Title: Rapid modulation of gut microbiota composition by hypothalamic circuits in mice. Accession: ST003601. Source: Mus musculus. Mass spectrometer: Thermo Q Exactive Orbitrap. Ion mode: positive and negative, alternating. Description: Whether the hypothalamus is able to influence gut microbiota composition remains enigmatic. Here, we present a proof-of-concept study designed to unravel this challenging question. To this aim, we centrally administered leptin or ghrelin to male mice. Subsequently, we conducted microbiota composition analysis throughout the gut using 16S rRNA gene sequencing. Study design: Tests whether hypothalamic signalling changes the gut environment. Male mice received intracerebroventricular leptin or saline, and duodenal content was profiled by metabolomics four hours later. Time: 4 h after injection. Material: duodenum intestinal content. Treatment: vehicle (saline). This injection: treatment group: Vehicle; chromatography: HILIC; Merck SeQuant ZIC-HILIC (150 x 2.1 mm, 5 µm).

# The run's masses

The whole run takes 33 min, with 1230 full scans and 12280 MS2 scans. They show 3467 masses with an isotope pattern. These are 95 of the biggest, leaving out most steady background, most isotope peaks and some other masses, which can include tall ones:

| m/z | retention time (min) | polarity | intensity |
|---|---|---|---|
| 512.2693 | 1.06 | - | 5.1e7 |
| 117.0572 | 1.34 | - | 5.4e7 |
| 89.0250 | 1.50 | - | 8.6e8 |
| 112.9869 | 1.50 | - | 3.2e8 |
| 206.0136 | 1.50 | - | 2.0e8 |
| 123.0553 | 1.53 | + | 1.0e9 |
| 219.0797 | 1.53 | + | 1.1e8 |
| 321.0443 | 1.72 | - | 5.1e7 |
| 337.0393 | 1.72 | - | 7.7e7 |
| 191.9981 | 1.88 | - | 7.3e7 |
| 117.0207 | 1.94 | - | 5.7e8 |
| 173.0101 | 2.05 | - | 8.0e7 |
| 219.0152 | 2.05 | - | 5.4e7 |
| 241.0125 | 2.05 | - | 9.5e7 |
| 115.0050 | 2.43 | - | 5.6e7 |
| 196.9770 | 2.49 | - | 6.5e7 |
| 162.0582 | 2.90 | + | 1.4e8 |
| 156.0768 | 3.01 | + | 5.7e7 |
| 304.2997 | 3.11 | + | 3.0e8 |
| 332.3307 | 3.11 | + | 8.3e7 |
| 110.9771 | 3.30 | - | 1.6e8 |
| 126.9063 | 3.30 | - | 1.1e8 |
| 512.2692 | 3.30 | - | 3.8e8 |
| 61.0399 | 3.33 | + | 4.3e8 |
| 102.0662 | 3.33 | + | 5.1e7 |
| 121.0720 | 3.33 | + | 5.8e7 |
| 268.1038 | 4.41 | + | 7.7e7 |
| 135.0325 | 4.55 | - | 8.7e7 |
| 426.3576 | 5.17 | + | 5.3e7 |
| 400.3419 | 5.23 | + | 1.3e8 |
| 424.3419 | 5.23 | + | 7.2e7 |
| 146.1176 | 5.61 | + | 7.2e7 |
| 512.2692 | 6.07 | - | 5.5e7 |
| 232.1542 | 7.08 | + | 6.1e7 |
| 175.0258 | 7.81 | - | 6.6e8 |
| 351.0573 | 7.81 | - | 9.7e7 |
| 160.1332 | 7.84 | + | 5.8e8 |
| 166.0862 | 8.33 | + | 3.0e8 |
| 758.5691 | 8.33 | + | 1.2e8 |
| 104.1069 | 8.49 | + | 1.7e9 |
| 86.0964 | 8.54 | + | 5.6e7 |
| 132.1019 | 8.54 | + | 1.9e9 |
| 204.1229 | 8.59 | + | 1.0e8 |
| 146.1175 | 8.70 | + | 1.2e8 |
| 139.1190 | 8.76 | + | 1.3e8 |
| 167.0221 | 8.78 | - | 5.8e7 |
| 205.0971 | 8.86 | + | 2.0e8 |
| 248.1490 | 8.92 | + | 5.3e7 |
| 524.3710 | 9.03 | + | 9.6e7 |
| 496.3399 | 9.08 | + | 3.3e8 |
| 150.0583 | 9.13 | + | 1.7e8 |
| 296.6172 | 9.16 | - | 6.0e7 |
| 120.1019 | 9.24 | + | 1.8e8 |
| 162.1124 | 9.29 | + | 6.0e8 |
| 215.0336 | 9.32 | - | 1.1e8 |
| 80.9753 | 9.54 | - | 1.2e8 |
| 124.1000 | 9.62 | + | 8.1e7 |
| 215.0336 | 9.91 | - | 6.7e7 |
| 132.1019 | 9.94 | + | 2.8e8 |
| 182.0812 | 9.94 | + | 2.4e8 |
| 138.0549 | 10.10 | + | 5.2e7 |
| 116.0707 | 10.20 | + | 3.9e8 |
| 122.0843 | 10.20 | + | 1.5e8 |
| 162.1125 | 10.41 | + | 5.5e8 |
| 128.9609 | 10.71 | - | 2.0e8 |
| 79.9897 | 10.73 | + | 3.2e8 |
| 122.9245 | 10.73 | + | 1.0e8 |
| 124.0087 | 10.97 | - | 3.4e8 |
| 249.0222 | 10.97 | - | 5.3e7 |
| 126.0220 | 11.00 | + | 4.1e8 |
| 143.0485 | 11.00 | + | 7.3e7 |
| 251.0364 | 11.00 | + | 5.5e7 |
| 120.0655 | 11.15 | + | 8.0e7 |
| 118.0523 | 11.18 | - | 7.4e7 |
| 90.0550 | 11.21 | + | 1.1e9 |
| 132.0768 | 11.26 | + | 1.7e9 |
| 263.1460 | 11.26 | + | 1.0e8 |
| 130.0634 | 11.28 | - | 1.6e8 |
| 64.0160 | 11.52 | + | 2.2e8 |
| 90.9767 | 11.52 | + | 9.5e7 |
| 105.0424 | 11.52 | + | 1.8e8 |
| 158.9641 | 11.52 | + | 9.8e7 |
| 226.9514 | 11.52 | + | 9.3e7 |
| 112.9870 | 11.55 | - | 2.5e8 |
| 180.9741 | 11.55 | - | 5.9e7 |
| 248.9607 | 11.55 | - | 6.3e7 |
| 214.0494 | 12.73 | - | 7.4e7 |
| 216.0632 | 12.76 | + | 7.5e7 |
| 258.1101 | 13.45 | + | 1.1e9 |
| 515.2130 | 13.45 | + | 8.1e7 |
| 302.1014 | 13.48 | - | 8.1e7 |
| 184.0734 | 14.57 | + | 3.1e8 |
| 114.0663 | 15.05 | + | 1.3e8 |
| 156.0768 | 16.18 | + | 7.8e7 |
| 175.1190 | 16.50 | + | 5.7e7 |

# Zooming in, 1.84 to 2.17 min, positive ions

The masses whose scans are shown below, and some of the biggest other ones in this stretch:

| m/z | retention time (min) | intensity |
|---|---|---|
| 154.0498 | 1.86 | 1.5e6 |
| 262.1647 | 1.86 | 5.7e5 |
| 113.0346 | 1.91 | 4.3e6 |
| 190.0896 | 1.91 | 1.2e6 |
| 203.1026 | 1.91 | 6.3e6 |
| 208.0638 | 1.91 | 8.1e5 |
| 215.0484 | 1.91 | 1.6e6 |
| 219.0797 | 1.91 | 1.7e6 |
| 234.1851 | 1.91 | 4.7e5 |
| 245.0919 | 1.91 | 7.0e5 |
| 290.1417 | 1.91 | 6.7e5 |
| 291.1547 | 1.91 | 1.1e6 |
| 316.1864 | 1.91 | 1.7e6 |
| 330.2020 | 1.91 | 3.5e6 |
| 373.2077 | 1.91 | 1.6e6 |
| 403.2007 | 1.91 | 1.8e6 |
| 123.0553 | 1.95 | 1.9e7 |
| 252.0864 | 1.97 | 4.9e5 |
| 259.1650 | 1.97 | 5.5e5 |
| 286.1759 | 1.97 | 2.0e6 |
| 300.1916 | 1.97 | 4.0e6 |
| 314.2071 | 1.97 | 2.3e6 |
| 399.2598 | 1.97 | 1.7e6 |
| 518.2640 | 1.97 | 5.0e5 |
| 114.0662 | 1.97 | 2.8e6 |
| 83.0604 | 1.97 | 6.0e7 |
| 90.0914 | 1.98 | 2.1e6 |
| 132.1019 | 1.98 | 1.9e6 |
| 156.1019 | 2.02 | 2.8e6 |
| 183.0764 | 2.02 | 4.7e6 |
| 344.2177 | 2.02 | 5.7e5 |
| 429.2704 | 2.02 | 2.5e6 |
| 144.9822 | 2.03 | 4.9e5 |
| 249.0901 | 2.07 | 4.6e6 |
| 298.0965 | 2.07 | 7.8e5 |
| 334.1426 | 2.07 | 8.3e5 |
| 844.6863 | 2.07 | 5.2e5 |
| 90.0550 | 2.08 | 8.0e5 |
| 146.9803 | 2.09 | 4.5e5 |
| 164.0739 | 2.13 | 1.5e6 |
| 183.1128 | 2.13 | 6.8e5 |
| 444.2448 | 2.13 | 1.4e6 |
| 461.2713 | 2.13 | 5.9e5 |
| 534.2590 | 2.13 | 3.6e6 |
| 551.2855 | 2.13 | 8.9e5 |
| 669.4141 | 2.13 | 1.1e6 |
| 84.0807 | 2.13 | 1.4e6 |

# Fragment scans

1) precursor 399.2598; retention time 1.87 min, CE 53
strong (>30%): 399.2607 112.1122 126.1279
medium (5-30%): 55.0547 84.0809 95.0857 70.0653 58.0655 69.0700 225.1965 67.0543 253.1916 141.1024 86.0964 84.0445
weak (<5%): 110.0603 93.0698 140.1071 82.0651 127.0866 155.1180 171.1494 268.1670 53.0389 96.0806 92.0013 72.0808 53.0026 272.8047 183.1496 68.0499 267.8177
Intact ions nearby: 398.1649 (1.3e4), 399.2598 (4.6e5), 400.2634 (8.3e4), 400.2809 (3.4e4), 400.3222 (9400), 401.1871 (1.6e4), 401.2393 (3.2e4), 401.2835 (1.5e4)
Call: Best ion formula, uncertain: C19H35N4O5+. The call may need more than this one scan. Estimated probability 0.63.
Annotated peaks: m/z 55.0547 C4H7+ | m/z 58.0655 C3H8N+ | m/z 67.0543 C5H7+ | m/z 69.0700 C5H9+ | m/z 70.0653 C4H8N+ | m/z 84.0445 C4H6NO+ | m/z 84.0809 C5H10N+ | m/z 86.0964 C5H12N+ | m/z 95.0857 C7H11+ | m/z 110.0603 C6H8NO+ | m/z 112.1122 C7H14N+ | m/z 126.1279 C8H16N+ | m/z 141.1024 C7H13N2O+ | m/z 225.1965 C13H25N2O+ | m/z 253.1916 C14H25N2O2+ | m/z 399.2607 C19H35N4O5+ (precursor)

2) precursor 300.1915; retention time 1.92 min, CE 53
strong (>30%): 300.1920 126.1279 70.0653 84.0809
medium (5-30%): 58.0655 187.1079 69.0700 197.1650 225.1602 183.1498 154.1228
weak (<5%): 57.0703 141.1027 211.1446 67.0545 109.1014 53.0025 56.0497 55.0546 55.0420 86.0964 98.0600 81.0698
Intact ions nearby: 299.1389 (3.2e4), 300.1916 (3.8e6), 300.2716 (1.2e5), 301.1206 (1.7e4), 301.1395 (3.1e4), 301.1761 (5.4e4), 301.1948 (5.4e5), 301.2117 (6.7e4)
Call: Best ion formula, uncertain: C14H26N3O4+. The call may need more than this one scan. Estimated probability 0.80.
Annotated peaks: m/z 57.0703 C4H9+ | m/z 58.0655 C3H8N+ | m/z 67.0545 C5H7+ | m/z 69.0700 C5H9+ | m/z 70.0653 C4H8N+ | m/z 84.0809 C5H10N+ | m/z 109.1014 C8H13+ | m/z 126.1279 C8H16N+ | m/z 141.1027 C7H13N2O+ | m/z 154.1228 C9H16NO+ | m/z 183.1498 C10H19N2O+ | m/z 187.1079 C8H15N2O3+ | m/z 197.1650 C11H21N2O+ | m/z 211.1446 C11H19N2O2+ (loss of C3H7NO2) | m/z 225.1602 C12H21N2O2+ (loss of C2H5NO2) | m/z 300.1920 C14H26N3O4+ (precursor)
Candidates for C14H25N3O4 [M+H]+, with the chance of each: 21% Ala-Pro-Ile, CCC(C)C(NC(=O)C1CCCN1C(=O)C(C)N)C(=O)O | 6% Ala-Ile-Pro, CCC(C)C(NC(=O)C(C)N)C(=O)N1CCCC1C(=O)O | 5% Ala-Pro-Leu, CC(C)CC(NC(=O)C1CCCN1C(=O)C(C)N)C(=O)O | 3% Ala-Leu-Pro, CC(C)CC(NC(=O)C(C)N)C(=O)N1CCCC1C(=O)O | 65% not listed

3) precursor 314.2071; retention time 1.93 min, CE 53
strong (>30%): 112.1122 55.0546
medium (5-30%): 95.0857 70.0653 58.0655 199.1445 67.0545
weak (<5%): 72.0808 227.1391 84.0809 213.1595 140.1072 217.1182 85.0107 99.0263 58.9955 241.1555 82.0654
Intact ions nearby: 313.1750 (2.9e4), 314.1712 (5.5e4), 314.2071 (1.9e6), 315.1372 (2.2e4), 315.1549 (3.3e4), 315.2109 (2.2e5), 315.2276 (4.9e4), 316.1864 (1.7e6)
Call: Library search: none. Tentative formulas, best first: C15H28N3O4+, score 0.64. The first would be C15H27N3O4 as [M+H]+. Assuming C15H28N3O4+: assigned product ions: 227.1391 C11H19N2O3+, 213.1595 C11H21N2O2+, 199.1445 C10H19N2O2+, 140.1072 C8H14NO+, 112.1122 C7H14N+, 95.0857 C7H11+, 84.0809 C5H10N+, 72.0808 C4H10N+, 70.0653 C4H8N+, 67.0545 C5H7+, 58.0655 C3H8N+, 55.0546 C4H7+.

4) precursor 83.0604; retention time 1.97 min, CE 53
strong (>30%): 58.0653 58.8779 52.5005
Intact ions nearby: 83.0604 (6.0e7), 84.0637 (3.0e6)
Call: Composition C4H7N2+; not identified further. A better scan would help confirm this. Some main peaks are unassigned, so the spectrum may be mixed.

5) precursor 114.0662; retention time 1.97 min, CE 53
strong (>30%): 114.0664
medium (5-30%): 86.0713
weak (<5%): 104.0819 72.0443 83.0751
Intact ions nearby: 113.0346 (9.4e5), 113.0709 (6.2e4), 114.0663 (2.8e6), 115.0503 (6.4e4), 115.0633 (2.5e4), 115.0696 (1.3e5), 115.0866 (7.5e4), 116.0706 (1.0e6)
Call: Ion C4H8N3O+, likely [M+H]+ of C4H7N3O; structure open. Estimated probability 0.88.
Annotated peaks: m/z 72.0443 C3H6NO+ (loss of CH2N2) | m/z 86.0713 C3H8N3+ (loss of CO) | m/z 114.0664 C4H8N3O+ (precursor)
Candidates for C4H7N3O [M+H]+, with the chance of each: 12% Creatinine, Cn1cc(O)nc1N | 88% not listed

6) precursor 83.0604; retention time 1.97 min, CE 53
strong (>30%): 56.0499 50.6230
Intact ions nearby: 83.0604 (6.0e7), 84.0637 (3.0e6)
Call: Ion C4H7N2+, likely [M+H]+ of C4H6N2; structure open. A better scan would help confirm this. Estimated probability 0.82.
Annotated peaks: m/z 56.0499 C3H6N+ (loss of HCN)
Candidates for C4H6N2 [M+H]+, with the chance of each: 25% Fomepizole, Cc1cn[nH]c1 | 5% 1-Methylimidazole, Cn1ccnc1 | 5% 4-methylimidazole, Cc1cnc[nH]1 | 65% not listed

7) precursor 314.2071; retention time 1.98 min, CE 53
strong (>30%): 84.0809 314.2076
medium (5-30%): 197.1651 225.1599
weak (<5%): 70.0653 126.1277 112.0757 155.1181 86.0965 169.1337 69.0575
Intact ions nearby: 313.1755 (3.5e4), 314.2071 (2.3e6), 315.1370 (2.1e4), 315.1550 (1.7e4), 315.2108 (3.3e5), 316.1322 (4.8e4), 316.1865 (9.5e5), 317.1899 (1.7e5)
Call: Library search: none. Tentative formulas, best first: C15H28N3O4+, score 0.89. The first would be C15H27N3O4 as [M+H]+. Assuming C15H28N3O4+: assigned product ions: 225.1599 C12H21N2O2+, 197.1651 C11H21N2O+, 126.1277 C8H16N+, 112.0757 C6H10NO+, 84.0809 C5H10N+, 70.0653 C4H8N+.

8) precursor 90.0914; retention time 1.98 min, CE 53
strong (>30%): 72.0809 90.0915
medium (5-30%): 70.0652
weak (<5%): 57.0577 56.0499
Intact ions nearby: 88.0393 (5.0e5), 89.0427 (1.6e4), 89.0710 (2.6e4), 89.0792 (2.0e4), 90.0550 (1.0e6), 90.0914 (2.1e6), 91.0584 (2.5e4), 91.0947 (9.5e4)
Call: [M+H]+ of C4H11NO, probably Dimethylethanolamine, CN(C)CCO. Estimated probability 0.77. Likely class: Organonitrogen compounds.
Annotated peaks: m/z 72.0809 C4H10N+ (loss of H2O) | m/z 90.0915 C4H12NO+ (precursor)
Candidates for C4H11NO [M+H]+, with the chance of each: 77% Dimethylethanolamine, CN(C)CCO | 23% not listed

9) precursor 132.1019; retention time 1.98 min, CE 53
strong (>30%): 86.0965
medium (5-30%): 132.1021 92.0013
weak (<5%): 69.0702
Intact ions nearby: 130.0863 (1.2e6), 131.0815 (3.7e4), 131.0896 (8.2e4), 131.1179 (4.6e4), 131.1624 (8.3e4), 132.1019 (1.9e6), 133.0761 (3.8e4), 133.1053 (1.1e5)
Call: Ion C6H14NO2+, likely [M+H]+ of C6H13NO2; structure open. Estimated probability 0.77.
Annotated peaks: m/z 69.0702 C5H9+ (loss of CH5NO2) | m/z 86.0965 C5H12N+ (loss of CH2O2) | m/z 132.1021 C6H14NO2+ (precursor)
Candidates for C6H13NO2 [M+H]+, with the chance of each: 27% Leucine, CC(C)CC(N)C(=O)O | 5% Isoleucine, CCC(C)C(N)C(=O)O | 68% not listed

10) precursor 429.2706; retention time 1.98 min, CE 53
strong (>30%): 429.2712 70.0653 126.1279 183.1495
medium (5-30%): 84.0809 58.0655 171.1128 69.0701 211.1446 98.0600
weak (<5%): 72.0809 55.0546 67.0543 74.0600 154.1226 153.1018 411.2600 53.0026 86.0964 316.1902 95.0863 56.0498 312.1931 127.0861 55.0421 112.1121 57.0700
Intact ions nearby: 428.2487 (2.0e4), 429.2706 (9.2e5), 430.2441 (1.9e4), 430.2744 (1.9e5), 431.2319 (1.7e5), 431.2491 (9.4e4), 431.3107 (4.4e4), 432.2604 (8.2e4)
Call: Best ion formula, uncertain: C20H37N4O6+. The call may need more than this one scan. Estimated probability 0.81.
Annotated peaks: m/z 55.0546 C4H7+ | m/z 58.0655 C3H8N+ | m/z 67.0543 C5H7+ | m/z 69.0701 C5H9+ | m/z 70.0653 C4H8N+ | m/z 72.0809 C4H10N+ | m/z 74.0600 C3H8NO+ | m/z 84.0809 C5H10N+ | m/z 98.0600 C5H8NO+ | m/z 126.1279 C8H16N+ | m/z 153.1018 C8H13N2O+ | m/z 154.1226 C9H16NO+ | m/z 171.1128 C8H15N2O2+ | m/z 183.1495 C10H19N2O+ | m/z 211.1446 C11H19N2O2+ | m/z 411.2600 C20H35N4O5+ (loss of H2O) | m/z 429.2712 C20H37N4O6+ (precursor)

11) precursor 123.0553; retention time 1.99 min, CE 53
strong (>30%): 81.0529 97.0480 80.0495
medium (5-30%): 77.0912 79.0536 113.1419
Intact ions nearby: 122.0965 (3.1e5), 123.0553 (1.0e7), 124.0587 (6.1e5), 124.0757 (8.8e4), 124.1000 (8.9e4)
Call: Composition C6H7N2O+; not identified further. Some main peaks are unassigned, so the spectrum may be mixed.

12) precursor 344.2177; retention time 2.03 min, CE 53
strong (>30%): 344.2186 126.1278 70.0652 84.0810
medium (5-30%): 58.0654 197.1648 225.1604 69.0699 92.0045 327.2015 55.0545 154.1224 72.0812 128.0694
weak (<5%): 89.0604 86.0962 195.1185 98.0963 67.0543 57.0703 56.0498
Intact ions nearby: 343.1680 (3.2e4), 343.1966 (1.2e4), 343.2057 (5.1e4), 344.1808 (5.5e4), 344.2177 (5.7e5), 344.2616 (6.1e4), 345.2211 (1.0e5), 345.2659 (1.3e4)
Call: Best ion formula, uncertain: C16H30N3O5+. This ion alone may not settle the call. Estimated probability 0.80.
Annotated peaks: m/z 55.0545 C4H7+ | m/z 58.0654 C3H8N+ | m/z 67.0543 C5H7+ | m/z 69.0699 C5H9+ | m/z 70.0652 C4H8N+ | m/z 72.0812 C4H10N+ | m/z 84.0810 C5H10N+ | m/z 86.0962 C5H12N+ | m/z 89.0604 C4H9O2+ | m/z 98.0963 C6H12N+ | m/z 126.1278 C8H16N+ | m/z 154.1224 C9H16NO+ | m/z 197.1648 C11H21N2O+ | m/z 225.1604 C12H21N2O2+ | m/z 344.2186 C16H30N3O5+ (precursor)

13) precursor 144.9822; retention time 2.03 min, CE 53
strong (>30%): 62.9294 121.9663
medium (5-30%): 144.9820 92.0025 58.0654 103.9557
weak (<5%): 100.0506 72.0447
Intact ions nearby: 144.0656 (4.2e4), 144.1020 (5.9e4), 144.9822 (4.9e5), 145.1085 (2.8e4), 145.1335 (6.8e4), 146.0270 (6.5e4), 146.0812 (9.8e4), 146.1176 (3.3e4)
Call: Likely inorganic or metal-containing ion. Estimated probability 0.80.

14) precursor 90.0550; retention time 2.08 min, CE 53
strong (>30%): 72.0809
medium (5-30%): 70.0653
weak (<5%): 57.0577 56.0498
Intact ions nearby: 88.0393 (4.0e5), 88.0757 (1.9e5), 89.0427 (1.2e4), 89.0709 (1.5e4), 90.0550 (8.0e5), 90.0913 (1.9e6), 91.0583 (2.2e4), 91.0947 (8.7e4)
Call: Composition C3H8NO2+; not identified further. Some main peaks are unassigned, so the spectrum may be mixed. The spectrum may be mixed.

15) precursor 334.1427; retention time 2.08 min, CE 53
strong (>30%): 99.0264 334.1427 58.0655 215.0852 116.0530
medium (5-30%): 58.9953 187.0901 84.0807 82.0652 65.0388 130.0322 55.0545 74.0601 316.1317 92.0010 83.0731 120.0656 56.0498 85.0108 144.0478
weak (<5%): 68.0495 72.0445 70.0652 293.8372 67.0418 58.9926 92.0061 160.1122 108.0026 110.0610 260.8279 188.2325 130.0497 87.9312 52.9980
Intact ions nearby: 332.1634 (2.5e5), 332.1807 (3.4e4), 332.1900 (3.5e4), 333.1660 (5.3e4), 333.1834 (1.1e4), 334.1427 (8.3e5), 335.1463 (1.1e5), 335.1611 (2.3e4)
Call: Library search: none. Tentative formulas, best first: C13H24N3O5S+, score 0.83. The first would be C13H23N3O5S as [M+H]+. Assuming C13H24N3O5S+: fragments: 215.0852 C9H15N2O2S+, 187.0901 C8H15N2OS+, 144.0478 C6H10NOS+, 130.0322 C5H8NOS+, 120.0656 C4H10NO3+, 116.0530 C5H10NS+, 99.0264 C5H7S+, 85.0108 C4H5S+, 84.0807 C5H10N+, 82.0652 C5H8N+, 74.0601 C3H8NO+, 72.0445 C3H6NO+, 70.0652 C4H8N+, 68.0495 C4H6N+, 65.0388 C5H5+, 58.9953 C2H3S+, 58.0655 C3H8N+, 56.0498 C3H6N+, 55.0545 C4H7+.

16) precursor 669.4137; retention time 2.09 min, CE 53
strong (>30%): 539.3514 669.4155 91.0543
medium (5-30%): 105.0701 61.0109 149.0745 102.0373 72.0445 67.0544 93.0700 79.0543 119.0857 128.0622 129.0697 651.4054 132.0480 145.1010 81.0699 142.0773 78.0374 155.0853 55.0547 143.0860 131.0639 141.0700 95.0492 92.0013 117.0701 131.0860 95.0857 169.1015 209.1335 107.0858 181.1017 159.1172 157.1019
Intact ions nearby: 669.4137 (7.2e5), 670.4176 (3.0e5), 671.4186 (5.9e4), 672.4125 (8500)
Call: Ion C35H61N2O8S+, likely [M+H]+ of C35H60N2O8S; structure open. Estimated probability 0.92.
Annotated peaks: m/z 55.0547 C4H7+ | m/z 61.0109 C2H5S+ | m/z 67.0544 C5H7+ | m/z 72.0445 C3H6NO+ | m/z 78.0374 C2H8NS+ | m/z 79.0543 C6H7+ | m/z 81.0699 C6H9+ | m/z 91.0543 C7H7+ | m/z 93.0700 C7H9+ | m/z 95.0492 C6H7O+ | m/z 95.0857 C7H11+ | m/z 102.0373 C4H8NS+ | m/z 105.0701 C8H9+ | m/z 107.0858 C8H11+ | m/z 117.0701 C9H9+ | m/z 119.0857 C9H11+ | m/z 128.0622 C10H8+• | m/z 129.0697 C10H9+ | m/z 131.0639 C5H11N2S+ | m/z 131.0860 C10H11+ | m/z 132.0480 C5H10NOS+ | m/z 141.0700 C11H9+ | m/z 142.0773 C11H10+• | m/z 143.0860 C11H11+ | m/z 145.1010 C11H13+ | m/z 149.0745 C5H13N2OS+ | m/z 155.0853 C12H11+ | m/z 157.1019 C12H13+ | m/z 159.1172 C12H15+ | m/z 169.1015 C13H13+ | m/z 209.1335 C16H17+ | m/z 539.3514 C29H51N2O5S+ | m/z 651.4054 C35H59N2O7S+ (loss of H2O) | m/z 669.4155 C35H61N2O8S+ (precursor)
Candidates for C35H60N2O8S [M+H]+, with the chance of each: 17% CC(CCC(=O)SCCNC(=O)CCNC(=O)C(O)C(C)(C)CO)C1CCC2C3C(O)CC4CC(O)CCC4(C)C3CC(O)C12C (in silico) | 83% not listed

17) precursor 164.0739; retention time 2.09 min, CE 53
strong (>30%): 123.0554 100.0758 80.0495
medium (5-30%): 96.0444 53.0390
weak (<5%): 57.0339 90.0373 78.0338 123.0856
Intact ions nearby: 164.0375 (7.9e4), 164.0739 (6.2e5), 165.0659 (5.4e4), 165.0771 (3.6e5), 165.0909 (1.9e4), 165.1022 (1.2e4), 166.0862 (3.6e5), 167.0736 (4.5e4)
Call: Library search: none. No confident formula. Small ions: 100.0758 C5H10NO+.

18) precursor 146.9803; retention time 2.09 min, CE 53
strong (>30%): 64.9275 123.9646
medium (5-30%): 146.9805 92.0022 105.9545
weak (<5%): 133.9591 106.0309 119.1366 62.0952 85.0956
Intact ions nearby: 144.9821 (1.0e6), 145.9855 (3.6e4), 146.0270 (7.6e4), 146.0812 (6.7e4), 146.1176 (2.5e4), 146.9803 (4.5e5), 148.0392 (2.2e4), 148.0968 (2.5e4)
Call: Likely inorganic or metal-containing ion. Estimated probability 0.80.

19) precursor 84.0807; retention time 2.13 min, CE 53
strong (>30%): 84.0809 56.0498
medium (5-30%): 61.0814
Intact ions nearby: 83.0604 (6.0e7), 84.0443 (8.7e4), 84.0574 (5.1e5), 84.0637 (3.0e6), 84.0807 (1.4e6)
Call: Composition C5H10N+; not identified further. A better scan would help confirm this. Estimated probability 0.98. The spectrum may be mixed.
Annotated peaks: m/z 56.0498 C3H6N+ (loss of C2H4) | m/z 84.0809 C5H10N+ (precursor)
Candidates for C5H11NO [M+H-H2O]+, with the chance of each: 18% Isovaleramide, CC(C)CC(N)=O | 4% N-Butylformamide, CCCCNC=O | 78% not listed

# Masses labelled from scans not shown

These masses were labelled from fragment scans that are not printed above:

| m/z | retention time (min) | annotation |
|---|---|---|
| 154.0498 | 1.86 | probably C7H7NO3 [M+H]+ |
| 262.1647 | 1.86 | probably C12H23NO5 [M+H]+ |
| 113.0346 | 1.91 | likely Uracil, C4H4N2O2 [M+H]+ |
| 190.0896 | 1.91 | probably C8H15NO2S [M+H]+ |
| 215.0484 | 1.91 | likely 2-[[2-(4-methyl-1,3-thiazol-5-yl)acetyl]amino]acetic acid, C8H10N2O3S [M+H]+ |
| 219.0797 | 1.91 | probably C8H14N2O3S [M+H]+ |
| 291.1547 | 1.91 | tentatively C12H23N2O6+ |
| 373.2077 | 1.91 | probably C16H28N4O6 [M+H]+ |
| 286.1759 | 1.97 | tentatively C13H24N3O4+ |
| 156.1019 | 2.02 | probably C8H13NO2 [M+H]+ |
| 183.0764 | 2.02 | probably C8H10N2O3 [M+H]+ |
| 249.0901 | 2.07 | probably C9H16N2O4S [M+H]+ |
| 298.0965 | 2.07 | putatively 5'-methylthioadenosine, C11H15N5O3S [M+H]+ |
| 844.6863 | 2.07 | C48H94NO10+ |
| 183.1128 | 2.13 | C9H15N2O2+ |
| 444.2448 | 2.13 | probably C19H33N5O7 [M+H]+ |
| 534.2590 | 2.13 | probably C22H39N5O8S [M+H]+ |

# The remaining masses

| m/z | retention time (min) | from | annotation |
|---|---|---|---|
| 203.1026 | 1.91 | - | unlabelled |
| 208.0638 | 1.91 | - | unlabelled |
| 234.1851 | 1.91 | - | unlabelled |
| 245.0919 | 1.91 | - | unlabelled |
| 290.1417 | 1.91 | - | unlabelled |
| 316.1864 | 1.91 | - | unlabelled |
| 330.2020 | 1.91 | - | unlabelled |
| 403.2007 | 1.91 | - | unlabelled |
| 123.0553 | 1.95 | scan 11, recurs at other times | probably C6H7N2O+ (the spectrum may be mixed) (perhaps background, or a peak's tail) |
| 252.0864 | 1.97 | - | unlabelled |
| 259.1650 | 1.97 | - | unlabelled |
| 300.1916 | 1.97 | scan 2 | tentatively C14H26N3O4+ |
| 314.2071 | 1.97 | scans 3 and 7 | unlabelled |
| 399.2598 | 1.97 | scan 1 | tentatively C19H35N4O5+ |
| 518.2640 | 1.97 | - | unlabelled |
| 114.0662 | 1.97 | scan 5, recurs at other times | probably C4H7N3O [M+H]+ (perhaps background, or a peak's tail) |
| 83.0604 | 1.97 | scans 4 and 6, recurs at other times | probably C4H6N2 [M+H]+ (perhaps background, or a peak's tail) |
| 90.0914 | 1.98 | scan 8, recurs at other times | likely Dimethylethanolamine, C4H11NO [M+H]+ (perhaps background, or a peak's tail) |
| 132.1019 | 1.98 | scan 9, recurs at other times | probably C6H13NO2 [M+H]+ (perhaps background, or a peak's tail) |
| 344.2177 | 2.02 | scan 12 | tentatively C16H30N3O5+ |
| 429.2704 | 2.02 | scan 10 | tentatively C20H37N4O6+ |
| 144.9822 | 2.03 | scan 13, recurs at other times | probably an inorganic or metal-containing ion (perhaps background, or a peak's tail) |
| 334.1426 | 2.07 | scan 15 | unlabelled |
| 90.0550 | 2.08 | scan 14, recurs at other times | probably C3H8NO2+ (the spectrum may be mixed) (perhaps background, or a peak's tail) |
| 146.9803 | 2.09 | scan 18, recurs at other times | probably an inorganic or metal-containing ion (perhaps background, or a peak's tail) |
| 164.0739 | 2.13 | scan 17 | unlabelled |
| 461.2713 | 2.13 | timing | probably [M+NH4]+ of the molecule that gives 444.2448 (C19H33N5O7) |
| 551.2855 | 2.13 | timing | probably [M+NH4]+ of the molecule that gives 534.2590 (C22H39N5O8S) |
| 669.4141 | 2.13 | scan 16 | probably C35H60N2O8S [M+H]+ |
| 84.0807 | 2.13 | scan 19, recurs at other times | probably C5H10N+ (the spectrum may be mixed) (perhaps background, or a peak's tail) |

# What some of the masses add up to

- At 2.13 min, 2 masses probably come from one molecule, C22H39N5O8S: 534.2590 [M+H]+ and 551.2855 [M+NH4]+.
- At 2.13 min, 2 masses probably come from one molecule, C19H33N5O7: 444.2448 [M+H]+ and 461.2713 [M+NH4]+.